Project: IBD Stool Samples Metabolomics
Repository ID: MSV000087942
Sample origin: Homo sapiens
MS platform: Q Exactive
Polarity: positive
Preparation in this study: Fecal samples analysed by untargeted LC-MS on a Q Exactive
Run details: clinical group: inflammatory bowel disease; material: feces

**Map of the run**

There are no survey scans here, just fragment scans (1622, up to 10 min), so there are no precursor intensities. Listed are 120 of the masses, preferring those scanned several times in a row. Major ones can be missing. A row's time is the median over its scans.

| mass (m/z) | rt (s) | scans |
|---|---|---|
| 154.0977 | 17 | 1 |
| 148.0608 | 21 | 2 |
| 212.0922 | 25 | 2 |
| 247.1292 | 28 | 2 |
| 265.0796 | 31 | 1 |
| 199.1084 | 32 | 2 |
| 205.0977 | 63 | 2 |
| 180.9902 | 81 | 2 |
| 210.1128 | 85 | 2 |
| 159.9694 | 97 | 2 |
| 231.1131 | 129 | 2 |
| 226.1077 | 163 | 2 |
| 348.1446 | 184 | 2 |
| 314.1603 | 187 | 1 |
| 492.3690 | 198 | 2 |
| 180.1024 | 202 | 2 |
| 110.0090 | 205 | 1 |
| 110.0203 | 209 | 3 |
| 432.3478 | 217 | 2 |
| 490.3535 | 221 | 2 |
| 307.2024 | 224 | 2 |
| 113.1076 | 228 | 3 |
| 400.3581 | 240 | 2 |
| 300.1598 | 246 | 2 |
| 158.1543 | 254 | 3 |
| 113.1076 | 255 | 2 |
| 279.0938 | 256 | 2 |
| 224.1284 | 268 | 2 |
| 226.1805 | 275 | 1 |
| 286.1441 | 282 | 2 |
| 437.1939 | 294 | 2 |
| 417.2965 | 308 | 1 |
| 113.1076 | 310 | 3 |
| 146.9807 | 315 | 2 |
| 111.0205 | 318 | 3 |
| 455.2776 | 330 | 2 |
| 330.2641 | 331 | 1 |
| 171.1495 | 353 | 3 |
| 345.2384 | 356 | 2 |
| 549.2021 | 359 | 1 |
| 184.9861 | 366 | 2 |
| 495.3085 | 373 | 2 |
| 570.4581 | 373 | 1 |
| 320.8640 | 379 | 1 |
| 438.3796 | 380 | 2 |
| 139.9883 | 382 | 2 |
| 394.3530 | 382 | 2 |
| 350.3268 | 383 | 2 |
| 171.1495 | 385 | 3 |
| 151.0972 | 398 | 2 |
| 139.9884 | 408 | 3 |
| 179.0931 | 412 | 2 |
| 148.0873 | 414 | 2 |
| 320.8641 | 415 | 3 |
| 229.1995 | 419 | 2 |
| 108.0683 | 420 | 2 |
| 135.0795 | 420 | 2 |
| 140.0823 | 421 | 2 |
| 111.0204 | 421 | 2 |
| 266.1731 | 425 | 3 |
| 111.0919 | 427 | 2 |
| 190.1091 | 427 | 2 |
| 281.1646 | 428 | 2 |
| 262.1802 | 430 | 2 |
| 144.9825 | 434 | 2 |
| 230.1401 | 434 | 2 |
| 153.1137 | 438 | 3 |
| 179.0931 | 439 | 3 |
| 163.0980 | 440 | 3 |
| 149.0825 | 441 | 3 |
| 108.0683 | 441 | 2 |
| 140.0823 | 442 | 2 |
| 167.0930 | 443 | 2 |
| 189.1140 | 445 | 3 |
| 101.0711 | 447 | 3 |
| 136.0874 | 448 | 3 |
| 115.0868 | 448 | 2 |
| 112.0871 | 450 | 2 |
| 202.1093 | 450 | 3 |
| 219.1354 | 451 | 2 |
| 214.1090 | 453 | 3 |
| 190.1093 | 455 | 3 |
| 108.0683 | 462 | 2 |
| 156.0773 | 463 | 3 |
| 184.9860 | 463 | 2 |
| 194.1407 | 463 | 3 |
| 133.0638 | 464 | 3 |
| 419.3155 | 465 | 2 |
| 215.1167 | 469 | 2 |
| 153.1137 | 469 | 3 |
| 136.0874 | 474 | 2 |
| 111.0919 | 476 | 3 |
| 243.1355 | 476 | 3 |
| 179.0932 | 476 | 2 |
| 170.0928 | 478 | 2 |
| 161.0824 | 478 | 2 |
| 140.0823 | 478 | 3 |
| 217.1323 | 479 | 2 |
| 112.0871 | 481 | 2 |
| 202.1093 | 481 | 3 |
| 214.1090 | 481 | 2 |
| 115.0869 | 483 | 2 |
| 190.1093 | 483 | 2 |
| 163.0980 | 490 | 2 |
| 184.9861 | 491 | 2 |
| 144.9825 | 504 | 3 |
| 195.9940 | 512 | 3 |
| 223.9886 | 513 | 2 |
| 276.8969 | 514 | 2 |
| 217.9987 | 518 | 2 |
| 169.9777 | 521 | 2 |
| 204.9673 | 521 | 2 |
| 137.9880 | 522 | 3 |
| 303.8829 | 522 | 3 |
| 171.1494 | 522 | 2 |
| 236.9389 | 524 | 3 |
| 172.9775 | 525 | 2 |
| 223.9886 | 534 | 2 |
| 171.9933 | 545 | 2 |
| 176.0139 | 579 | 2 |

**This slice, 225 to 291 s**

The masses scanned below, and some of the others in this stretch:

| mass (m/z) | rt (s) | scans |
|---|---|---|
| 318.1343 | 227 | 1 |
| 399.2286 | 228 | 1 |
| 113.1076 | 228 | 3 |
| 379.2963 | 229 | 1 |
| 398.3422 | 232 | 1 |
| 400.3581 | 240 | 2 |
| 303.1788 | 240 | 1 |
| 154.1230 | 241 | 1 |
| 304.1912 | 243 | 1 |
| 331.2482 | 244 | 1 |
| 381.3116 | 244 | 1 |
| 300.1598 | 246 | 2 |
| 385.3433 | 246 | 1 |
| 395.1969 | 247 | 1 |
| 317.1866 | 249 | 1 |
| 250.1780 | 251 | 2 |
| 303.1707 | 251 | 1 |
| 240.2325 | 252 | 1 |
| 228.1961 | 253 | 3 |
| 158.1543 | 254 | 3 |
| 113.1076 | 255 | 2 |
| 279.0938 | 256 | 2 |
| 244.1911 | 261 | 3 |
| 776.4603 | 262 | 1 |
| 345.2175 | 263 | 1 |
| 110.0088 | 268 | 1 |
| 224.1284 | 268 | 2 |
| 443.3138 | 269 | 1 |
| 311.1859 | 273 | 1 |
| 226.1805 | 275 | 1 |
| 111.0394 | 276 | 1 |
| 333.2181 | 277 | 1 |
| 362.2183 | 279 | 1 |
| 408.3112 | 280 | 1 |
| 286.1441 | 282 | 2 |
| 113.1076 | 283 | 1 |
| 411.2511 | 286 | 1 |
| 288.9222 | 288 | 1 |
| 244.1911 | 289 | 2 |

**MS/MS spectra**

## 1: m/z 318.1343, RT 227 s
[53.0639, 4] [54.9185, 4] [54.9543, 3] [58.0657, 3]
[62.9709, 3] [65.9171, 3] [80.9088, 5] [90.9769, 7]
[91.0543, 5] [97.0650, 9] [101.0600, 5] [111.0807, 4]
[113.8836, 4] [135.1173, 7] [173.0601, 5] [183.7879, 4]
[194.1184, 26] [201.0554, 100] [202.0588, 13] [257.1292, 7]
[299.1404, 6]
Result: Likely formula C17H19NO5 ([M+H]+, ion C17H20NO5+).
Fragment ions:
201.0554 C12H9O3+
194.1184 C11H16NO2+
173.0601 C11H9O2+
135.1173 C10H15+
101.0600 C5H9O2+
97.0650 C6H9O+
91.0543 C7H7+
Candidates for C17H19NO5 [M+H]+, with the chance of each:
0.22 CC(C)C(NC(=O)C=CC=Cc1ccc2c(c1)OCO2)C(=O)O
0.06 CC(CCNC(=O)C=CC=Cc1ccc2c(c1)OCO2)C(=O)O (in silico)
0.72 none of these

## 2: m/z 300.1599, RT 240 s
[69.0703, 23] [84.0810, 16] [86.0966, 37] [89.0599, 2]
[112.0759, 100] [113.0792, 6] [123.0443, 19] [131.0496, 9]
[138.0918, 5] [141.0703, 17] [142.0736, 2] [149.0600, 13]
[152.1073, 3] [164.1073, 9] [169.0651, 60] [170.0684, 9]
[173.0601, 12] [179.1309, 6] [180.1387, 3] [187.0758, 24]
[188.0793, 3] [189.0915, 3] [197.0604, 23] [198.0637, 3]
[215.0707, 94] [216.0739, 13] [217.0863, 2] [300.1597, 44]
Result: [M+H]+ of C18H21NO3; best candidate, uncertain: O=C(C=CC=CC=Cc1ccc(O)c(O)c1)N1CCCCC1.
Fragment ions:
300.1597 precursor
215.0707 C13H11O3+ loss of C5H11N
197.0604 C13H9O2+
187.0758 C12H11O2+
173.0601 C11H9O2+
169.0651 C12H9O+
164.1073 C10H14NO+
149.0600 C9H9O2+
141.0703 C11H9+
138.0918 C8H12NO+
131.0496 C9H7O+
123.0443 C7H7O2+
112.0759 C6H10NO+
86.0966 C5H12N+
84.0810 C5H10N+
69.0703 C5H9+
Candidates for C18H21NO3 [M+H]+, with the chance of each:
0.56 O=C(C=CC=CC=Cc1ccc(O)c(O)c1)N1CCCCC1
0.44 none of these

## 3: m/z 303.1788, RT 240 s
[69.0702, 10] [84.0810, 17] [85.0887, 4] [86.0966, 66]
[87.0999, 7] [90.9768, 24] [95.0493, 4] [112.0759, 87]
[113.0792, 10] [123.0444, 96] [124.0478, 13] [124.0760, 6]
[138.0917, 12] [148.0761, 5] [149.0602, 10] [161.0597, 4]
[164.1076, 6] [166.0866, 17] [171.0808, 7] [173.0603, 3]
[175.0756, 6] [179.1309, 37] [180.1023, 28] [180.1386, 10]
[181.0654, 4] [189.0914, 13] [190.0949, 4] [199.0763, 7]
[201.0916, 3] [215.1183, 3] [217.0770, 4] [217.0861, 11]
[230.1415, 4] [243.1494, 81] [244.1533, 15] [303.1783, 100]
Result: Tentative composition C18H24NO3+. What was isolated is the M+1 isotope of that ion.

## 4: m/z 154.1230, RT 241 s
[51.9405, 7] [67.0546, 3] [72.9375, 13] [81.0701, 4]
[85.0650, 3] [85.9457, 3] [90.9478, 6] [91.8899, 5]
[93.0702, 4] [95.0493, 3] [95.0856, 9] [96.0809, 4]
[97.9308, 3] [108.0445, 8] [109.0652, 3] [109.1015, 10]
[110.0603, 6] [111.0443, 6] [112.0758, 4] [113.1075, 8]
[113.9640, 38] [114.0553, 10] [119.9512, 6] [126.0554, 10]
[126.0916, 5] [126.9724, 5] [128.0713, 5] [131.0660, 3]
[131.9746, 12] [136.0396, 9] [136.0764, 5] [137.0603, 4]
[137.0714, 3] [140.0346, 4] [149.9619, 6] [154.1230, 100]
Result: Tentative composition C9H16NO+. A better scan would help confirm this.

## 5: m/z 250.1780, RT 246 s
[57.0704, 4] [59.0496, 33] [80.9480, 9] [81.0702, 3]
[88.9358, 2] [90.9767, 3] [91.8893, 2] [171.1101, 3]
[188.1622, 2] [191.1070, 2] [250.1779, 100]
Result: Composition C13H25NNaO2+; not identified further. Another ion of the same compound would help confirm this.
Fragment ions:
250.1779 precursor
81.0702 C6H9+
59.0496 C3H7O+
57.0704 C4H9+

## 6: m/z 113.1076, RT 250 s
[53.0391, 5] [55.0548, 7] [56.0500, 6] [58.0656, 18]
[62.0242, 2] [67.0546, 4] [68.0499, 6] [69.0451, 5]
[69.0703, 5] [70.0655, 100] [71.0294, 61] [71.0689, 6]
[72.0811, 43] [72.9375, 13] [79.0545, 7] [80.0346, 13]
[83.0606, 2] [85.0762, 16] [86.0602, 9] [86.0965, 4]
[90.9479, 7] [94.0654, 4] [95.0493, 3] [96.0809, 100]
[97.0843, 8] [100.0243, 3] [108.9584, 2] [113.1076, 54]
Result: Composition C6H13N2+; not identified further.
Fragment ions:
113.1076 precursor
96.0809 C6H10N+ loss of NH3
85.0762 C4H9N2+ loss of C2H4
72.0811 C4H10N+ loss of C2H3N
70.0655 C4H8N+ loss of C2H5N
69.0703 C5H9+ loss of CH4N2
69.0451 C3H5N2+ loss of C3H8
68.0499 C4H6N+ loss of C2H7N
67.0546 C5H7+ loss of CH6N2
58.0656 C3H8N+ loss of C3H5N
56.0500 C3H6N+ loss of C3H7N
55.0548 C4H7+ loss of C2H6N2
53.0391 C4H5+ loss of C2H8N2

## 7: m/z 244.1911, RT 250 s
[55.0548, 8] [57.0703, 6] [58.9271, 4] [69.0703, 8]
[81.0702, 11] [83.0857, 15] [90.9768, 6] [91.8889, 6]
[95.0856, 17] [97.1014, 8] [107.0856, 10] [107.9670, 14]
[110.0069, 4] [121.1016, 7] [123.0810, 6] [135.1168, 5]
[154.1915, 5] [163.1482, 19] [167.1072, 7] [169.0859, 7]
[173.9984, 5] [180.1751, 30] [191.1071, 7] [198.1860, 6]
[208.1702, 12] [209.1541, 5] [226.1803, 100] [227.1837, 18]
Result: Likely formula C13H25NO3 ([M+H]+, ion C13H26NO3+).
Fragment ions:
226.1803 C13H24NO2+ loss of H2O
209.1541 C13H21O2+ loss of H2O + NH3
208.1702 C13H22NO+ loss of 2 H2O
198.1860 C12H24NO+ loss of CH2O2
180.1751 C12H22N+ loss of CH2O2 + H2O
167.1072 C10H15O2+
163.1482 C12H19+
135.1168 C10H15+
123.0810 C8H11O+
121.1016 C9H13+
107.0856 C8H11+
97.1014 C7H13+
95.0856 C7H11+
83.0857 C6H11+
81.0702 C6H9+
69.0703 C5H9+
57.0703 C4H9+
55.0548 C4H7+
Candidates for C13H25NO3 [M+H]+, with the chance of each:
0.21 13-amino-13-oxotridecanoic acid, NC(=O)CCCCCCCCCCCC(=O)O (in silico)
0.79 none of these

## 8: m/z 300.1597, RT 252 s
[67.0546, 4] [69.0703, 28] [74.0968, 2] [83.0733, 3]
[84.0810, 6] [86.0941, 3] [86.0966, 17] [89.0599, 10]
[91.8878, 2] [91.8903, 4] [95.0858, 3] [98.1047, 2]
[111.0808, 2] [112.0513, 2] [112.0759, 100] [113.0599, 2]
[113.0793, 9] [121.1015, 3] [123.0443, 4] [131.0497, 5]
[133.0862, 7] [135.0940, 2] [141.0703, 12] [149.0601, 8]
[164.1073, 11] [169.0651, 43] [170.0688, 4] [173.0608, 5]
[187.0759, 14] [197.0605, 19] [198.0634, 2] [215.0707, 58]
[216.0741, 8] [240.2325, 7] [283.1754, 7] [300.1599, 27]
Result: Likely formula C18H21NO3 ([M+H]+, ion C18H22NO3+).
Fragment ions:
300.1599 precursor
215.0707 C13H11O3+ loss of C5H11N
197.0605 C13H9O2+
187.0759 C12H11O2+
173.0608 C11H9O2+
169.0651 C12H9O+
164.1073 C10H14NO+
149.0601 C9H9O2+
141.0703 C11H9+
131.0497 C9H7O+
112.0759 C6H10NO+
86.0966 C5H12N+
84.0810 C5H10N+
69.0703 C5H9+
67.0546 C5H7+
Candidates for C18H21NO3 [M+H]+, with the chance of each:
0.45 O=C(C=CC=CC=Cc1ccc(O)c(O)c1)N1CCCCC1
0.09 O=C(CC=CC=Cc1ccc2c(c1)OCO2)N1CCCCC1
0.46 none of these

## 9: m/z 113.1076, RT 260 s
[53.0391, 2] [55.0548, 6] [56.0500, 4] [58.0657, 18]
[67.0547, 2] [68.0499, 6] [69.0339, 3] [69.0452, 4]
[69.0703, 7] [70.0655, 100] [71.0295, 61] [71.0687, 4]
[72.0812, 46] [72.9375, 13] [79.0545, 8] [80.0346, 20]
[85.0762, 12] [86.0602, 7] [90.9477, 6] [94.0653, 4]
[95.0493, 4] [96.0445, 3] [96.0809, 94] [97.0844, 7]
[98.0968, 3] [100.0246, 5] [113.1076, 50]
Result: Composition C6H13N2+; not identified further.
Fragment ions:
113.1076 precursor
96.0809 C6H10N+ loss of NH3
85.0762 C4H9N2+ loss of C2H4
72.0812 C4H10N+ loss of C2H3N
70.0655 C4H8N+ loss of C2H5N
69.0703 C5H9+ loss of CH4N2
69.0452 C3H5N2+ loss of C3H8
68.0499 C4H6N+ loss of C2H7N
58.0657 C3H8N+ loss of C3H5N
55.0548 C4H7+ loss of C2H6N2

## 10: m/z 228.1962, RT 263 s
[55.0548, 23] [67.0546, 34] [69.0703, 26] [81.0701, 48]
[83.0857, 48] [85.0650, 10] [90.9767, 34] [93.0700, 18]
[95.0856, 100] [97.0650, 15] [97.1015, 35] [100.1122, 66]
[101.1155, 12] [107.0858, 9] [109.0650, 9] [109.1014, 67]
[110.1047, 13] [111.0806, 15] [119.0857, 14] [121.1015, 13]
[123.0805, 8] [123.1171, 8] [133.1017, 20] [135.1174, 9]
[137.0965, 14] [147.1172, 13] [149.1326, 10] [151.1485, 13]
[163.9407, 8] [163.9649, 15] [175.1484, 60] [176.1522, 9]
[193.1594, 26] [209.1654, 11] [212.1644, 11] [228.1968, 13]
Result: Composition C13H26NO2+; not identified further.
Fragment ions:
228.1968 precursor
212.1644 C12H22NO2+ loss of CH4
193.1594 C13H21O+ loss of H2O + NH3
175.1484 C13H19+ loss of 2 H2O + NH3
151.1485 C11H19+ loss of C2H7NO2
149.1326 C11H17+
147.1172 C11H15+
135.1174 C10H15+
133.1017 C10H13+
123.1171 C9H15+
123.0805 C8H11O+
121.1015 C9H13+
119.0857 C9H11+
111.0806 C7H11O+
109.1014 C8H13+
109.0650 C7H9O+
107.0858 C8H11+
100.1122 C6H14N+
97.1015 C7H13+
97.0650 C6H9O+
95.0856 C7H11+
93.0700 C7H9+
85.0650 C5H9O+
83.0857 C6H11+
81.0701 C6H9+
69.0703 C5H9+
67.0546 C5H7+
55.0548 C4H7+

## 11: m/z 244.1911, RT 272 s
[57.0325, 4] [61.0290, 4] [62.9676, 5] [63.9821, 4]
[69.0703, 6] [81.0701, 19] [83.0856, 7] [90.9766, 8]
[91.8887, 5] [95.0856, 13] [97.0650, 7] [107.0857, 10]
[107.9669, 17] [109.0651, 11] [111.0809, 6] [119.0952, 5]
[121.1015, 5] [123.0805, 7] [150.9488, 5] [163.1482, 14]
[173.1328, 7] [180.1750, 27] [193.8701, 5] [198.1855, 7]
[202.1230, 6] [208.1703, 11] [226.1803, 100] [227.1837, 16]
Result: Likely formula C13H25NO3 ([M+H]+, ion C13H26NO3+). Likely class: Fatty Acyls.
Fragment ions:
226.1803 C13H24NO2+ loss of H2O
208.1703 C13H22NO+ loss of 2 H2O
198.1855 C12H24NO+ loss of CH2O2
180.1750 C12H22N+ loss of CH2O2 + H2O
173.1328 C13H17+
163.1482 C12H19+
123.0805 C8H11O+
121.1015 C9H13+
111.0809 C7H11O+
109.0651 C7H9O+
107.0857 C8H11+
97.0650 C6H9O+
95.0856 C7H11+
83.0856 C6H11+
81.0701 C6H9+
69.0703 C5H9+
Candidates for C13H25NO3 [M+H]+, with the chance of each:
0.13 13-amino-13-oxotridecanoic acid, NC(=O)CCCCCCCCCCCC(=O)O (in silico)
0.05 N-Undecanoylglycine, CCCCCCCCCCC(=O)NCC(=O)O
0.82 none of these

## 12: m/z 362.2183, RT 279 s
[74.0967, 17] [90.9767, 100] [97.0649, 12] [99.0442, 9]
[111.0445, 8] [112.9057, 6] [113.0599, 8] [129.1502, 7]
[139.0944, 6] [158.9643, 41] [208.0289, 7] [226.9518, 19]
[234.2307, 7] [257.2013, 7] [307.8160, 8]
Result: Tentative composition C17H32NO7+. The call may need more than this one scan. Some main peaks are unassigned, so the spectrum may be mixed.

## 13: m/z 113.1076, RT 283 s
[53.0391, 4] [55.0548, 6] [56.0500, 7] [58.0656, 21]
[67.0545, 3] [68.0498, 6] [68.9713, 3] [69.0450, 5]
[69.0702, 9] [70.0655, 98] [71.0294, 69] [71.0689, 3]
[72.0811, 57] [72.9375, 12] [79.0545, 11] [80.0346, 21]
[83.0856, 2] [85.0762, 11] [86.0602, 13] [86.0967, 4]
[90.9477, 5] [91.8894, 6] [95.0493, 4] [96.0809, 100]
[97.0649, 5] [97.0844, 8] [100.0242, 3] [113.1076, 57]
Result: Composition C6H13N2+; not identified further.
Fragment ions:
113.1076 precursor
96.0809 C6H10N+ loss of NH3
85.0762 C4H9N2+ loss of C2H4
72.0811 C4H10N+ loss of C2H3N
70.0655 C4H8N+ loss of C2H5N
69.0702 C5H9+ loss of CH4N2
69.0450 C3H5N2+ loss of C3H8
68.0498 C4H6N+ loss of C2H7N
58.0656 C3H8N+ loss of C3H5N
56.0500 C3H6N+ loss of C3H7N
55.0548 C4H7+ loss of C2H6N2
53.0391 C4H5+ loss of C2H8N2

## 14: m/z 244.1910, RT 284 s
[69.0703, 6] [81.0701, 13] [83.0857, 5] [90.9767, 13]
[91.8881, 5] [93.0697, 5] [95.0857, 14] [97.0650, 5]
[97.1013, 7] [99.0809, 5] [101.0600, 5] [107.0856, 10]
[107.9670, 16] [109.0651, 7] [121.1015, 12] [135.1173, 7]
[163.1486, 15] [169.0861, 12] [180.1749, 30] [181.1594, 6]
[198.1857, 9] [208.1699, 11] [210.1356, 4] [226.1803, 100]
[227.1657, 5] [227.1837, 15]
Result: Likely formula C13H25NO3 ([M+H]+, ion C13H26NO3+).
Fragment ions:
226.1803 C13H24NO2+ loss of H2O
208.1699 C13H22NO+ loss of 2 H2O
198.1857 C12H24NO+ loss of CH2O2
181.1594 C12H21O+ loss of CH5NO2
180.1749 C12H22N+ loss of CH2O2 + H2O
163.1486 C12H19+
135.1173 C10H15+
121.1015 C9H13+
109.0651 C7H9O+
107.0856 C8H11+
101.0600 C5H9O2+
99.0809 C6H11O+
97.1013 C7H13+
97.0650 C6H9O+
95.0857 C7H11+
93.0697 C7H9+
83.0857 C6H11+
81.0701 C6H9+
69.0703 C5H9+
Candidates for C13H25NO3 [M+H]+, with the chance of each:
0.13 13-amino-13-oxotridecanoic acid, NC(=O)CCCCCCCCCCCC(=O)O (in silico)
0.05 N-Undecanoylglycine, CCCCCCCCCCC(=O)NCC(=O)O
0.82 none of these

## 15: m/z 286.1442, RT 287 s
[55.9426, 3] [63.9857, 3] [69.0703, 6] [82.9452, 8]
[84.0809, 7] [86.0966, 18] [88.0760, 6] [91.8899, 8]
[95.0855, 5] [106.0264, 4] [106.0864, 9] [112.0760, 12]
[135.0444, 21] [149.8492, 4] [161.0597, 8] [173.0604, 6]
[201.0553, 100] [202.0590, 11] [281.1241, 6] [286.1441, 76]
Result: [M+H]+ of C17H19NO3. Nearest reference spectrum Piperine, C1Oc2ccc(C=CC=CC(=O)N3CCCCC3)cc2O1; the fit is partial, so an isomer is as likely.
Fragment ions:
286.1441 precursor
201.0553 C12H9O3+ loss of C5H11N
173.0604 C11H9O2+
135.0444 C8H7O2+
112.0760 C6H10NO+
86.0966 C5H12N+
84.0809 C5H10N+
69.0703 C5H9+

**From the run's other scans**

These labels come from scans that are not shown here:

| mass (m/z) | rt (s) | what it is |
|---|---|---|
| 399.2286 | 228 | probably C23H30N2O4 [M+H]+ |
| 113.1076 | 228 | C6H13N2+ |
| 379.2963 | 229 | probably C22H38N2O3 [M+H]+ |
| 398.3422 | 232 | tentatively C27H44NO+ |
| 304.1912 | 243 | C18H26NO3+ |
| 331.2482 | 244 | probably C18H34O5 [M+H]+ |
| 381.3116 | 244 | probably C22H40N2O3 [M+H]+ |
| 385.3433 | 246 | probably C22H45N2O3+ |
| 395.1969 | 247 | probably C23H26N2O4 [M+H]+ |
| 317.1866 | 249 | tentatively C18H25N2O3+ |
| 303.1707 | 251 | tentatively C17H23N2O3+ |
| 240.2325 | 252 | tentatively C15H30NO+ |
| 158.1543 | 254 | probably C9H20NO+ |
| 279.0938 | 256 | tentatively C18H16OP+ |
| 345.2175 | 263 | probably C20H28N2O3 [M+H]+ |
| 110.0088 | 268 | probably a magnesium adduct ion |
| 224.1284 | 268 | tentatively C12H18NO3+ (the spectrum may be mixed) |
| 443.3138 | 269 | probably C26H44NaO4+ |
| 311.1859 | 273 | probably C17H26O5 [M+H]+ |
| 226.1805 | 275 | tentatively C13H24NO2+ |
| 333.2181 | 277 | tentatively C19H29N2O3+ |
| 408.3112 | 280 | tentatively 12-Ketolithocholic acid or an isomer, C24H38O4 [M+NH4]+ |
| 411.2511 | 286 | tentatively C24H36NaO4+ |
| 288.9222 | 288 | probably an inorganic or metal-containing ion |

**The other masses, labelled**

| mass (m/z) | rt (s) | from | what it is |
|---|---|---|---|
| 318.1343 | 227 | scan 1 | probably C17H19NO5 [M+H]+ |
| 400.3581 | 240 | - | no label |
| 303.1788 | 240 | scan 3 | perhaps an isotope peak of C18H24NO3+ |
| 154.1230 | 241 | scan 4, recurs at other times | tentatively C9H16NO+ (perhaps background, or a peak's tail) |
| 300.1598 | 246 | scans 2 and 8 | tentatively O=C(C=CC=CC=Cc1ccc(O)c(O)c1)N1CCCCC1, C18H21NO3 [M+H]+ |
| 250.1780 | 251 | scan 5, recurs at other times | probably C13H25NNaO2+ (perhaps background, or a peak's tail) |
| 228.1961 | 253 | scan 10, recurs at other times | C13H26NO2+ (perhaps background, or a peak's tail) |
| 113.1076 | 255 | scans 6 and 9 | C6H13N2+ |
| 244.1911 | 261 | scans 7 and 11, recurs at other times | probably C13H25NO3 [M+H]+ (perhaps background, or a peak's tail) |
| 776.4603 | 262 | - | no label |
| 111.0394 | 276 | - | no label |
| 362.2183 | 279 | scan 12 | tentatively C17H32NO7+ (the spectrum may be mixed) |
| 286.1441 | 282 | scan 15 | tentatively Piperine or an isomer, C17H19NO3 [M+H]+ |
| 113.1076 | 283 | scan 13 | C6H13N2+ |
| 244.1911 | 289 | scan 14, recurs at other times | probably C13H25NO3 [M+H]+ (perhaps background, or a peak's tail) |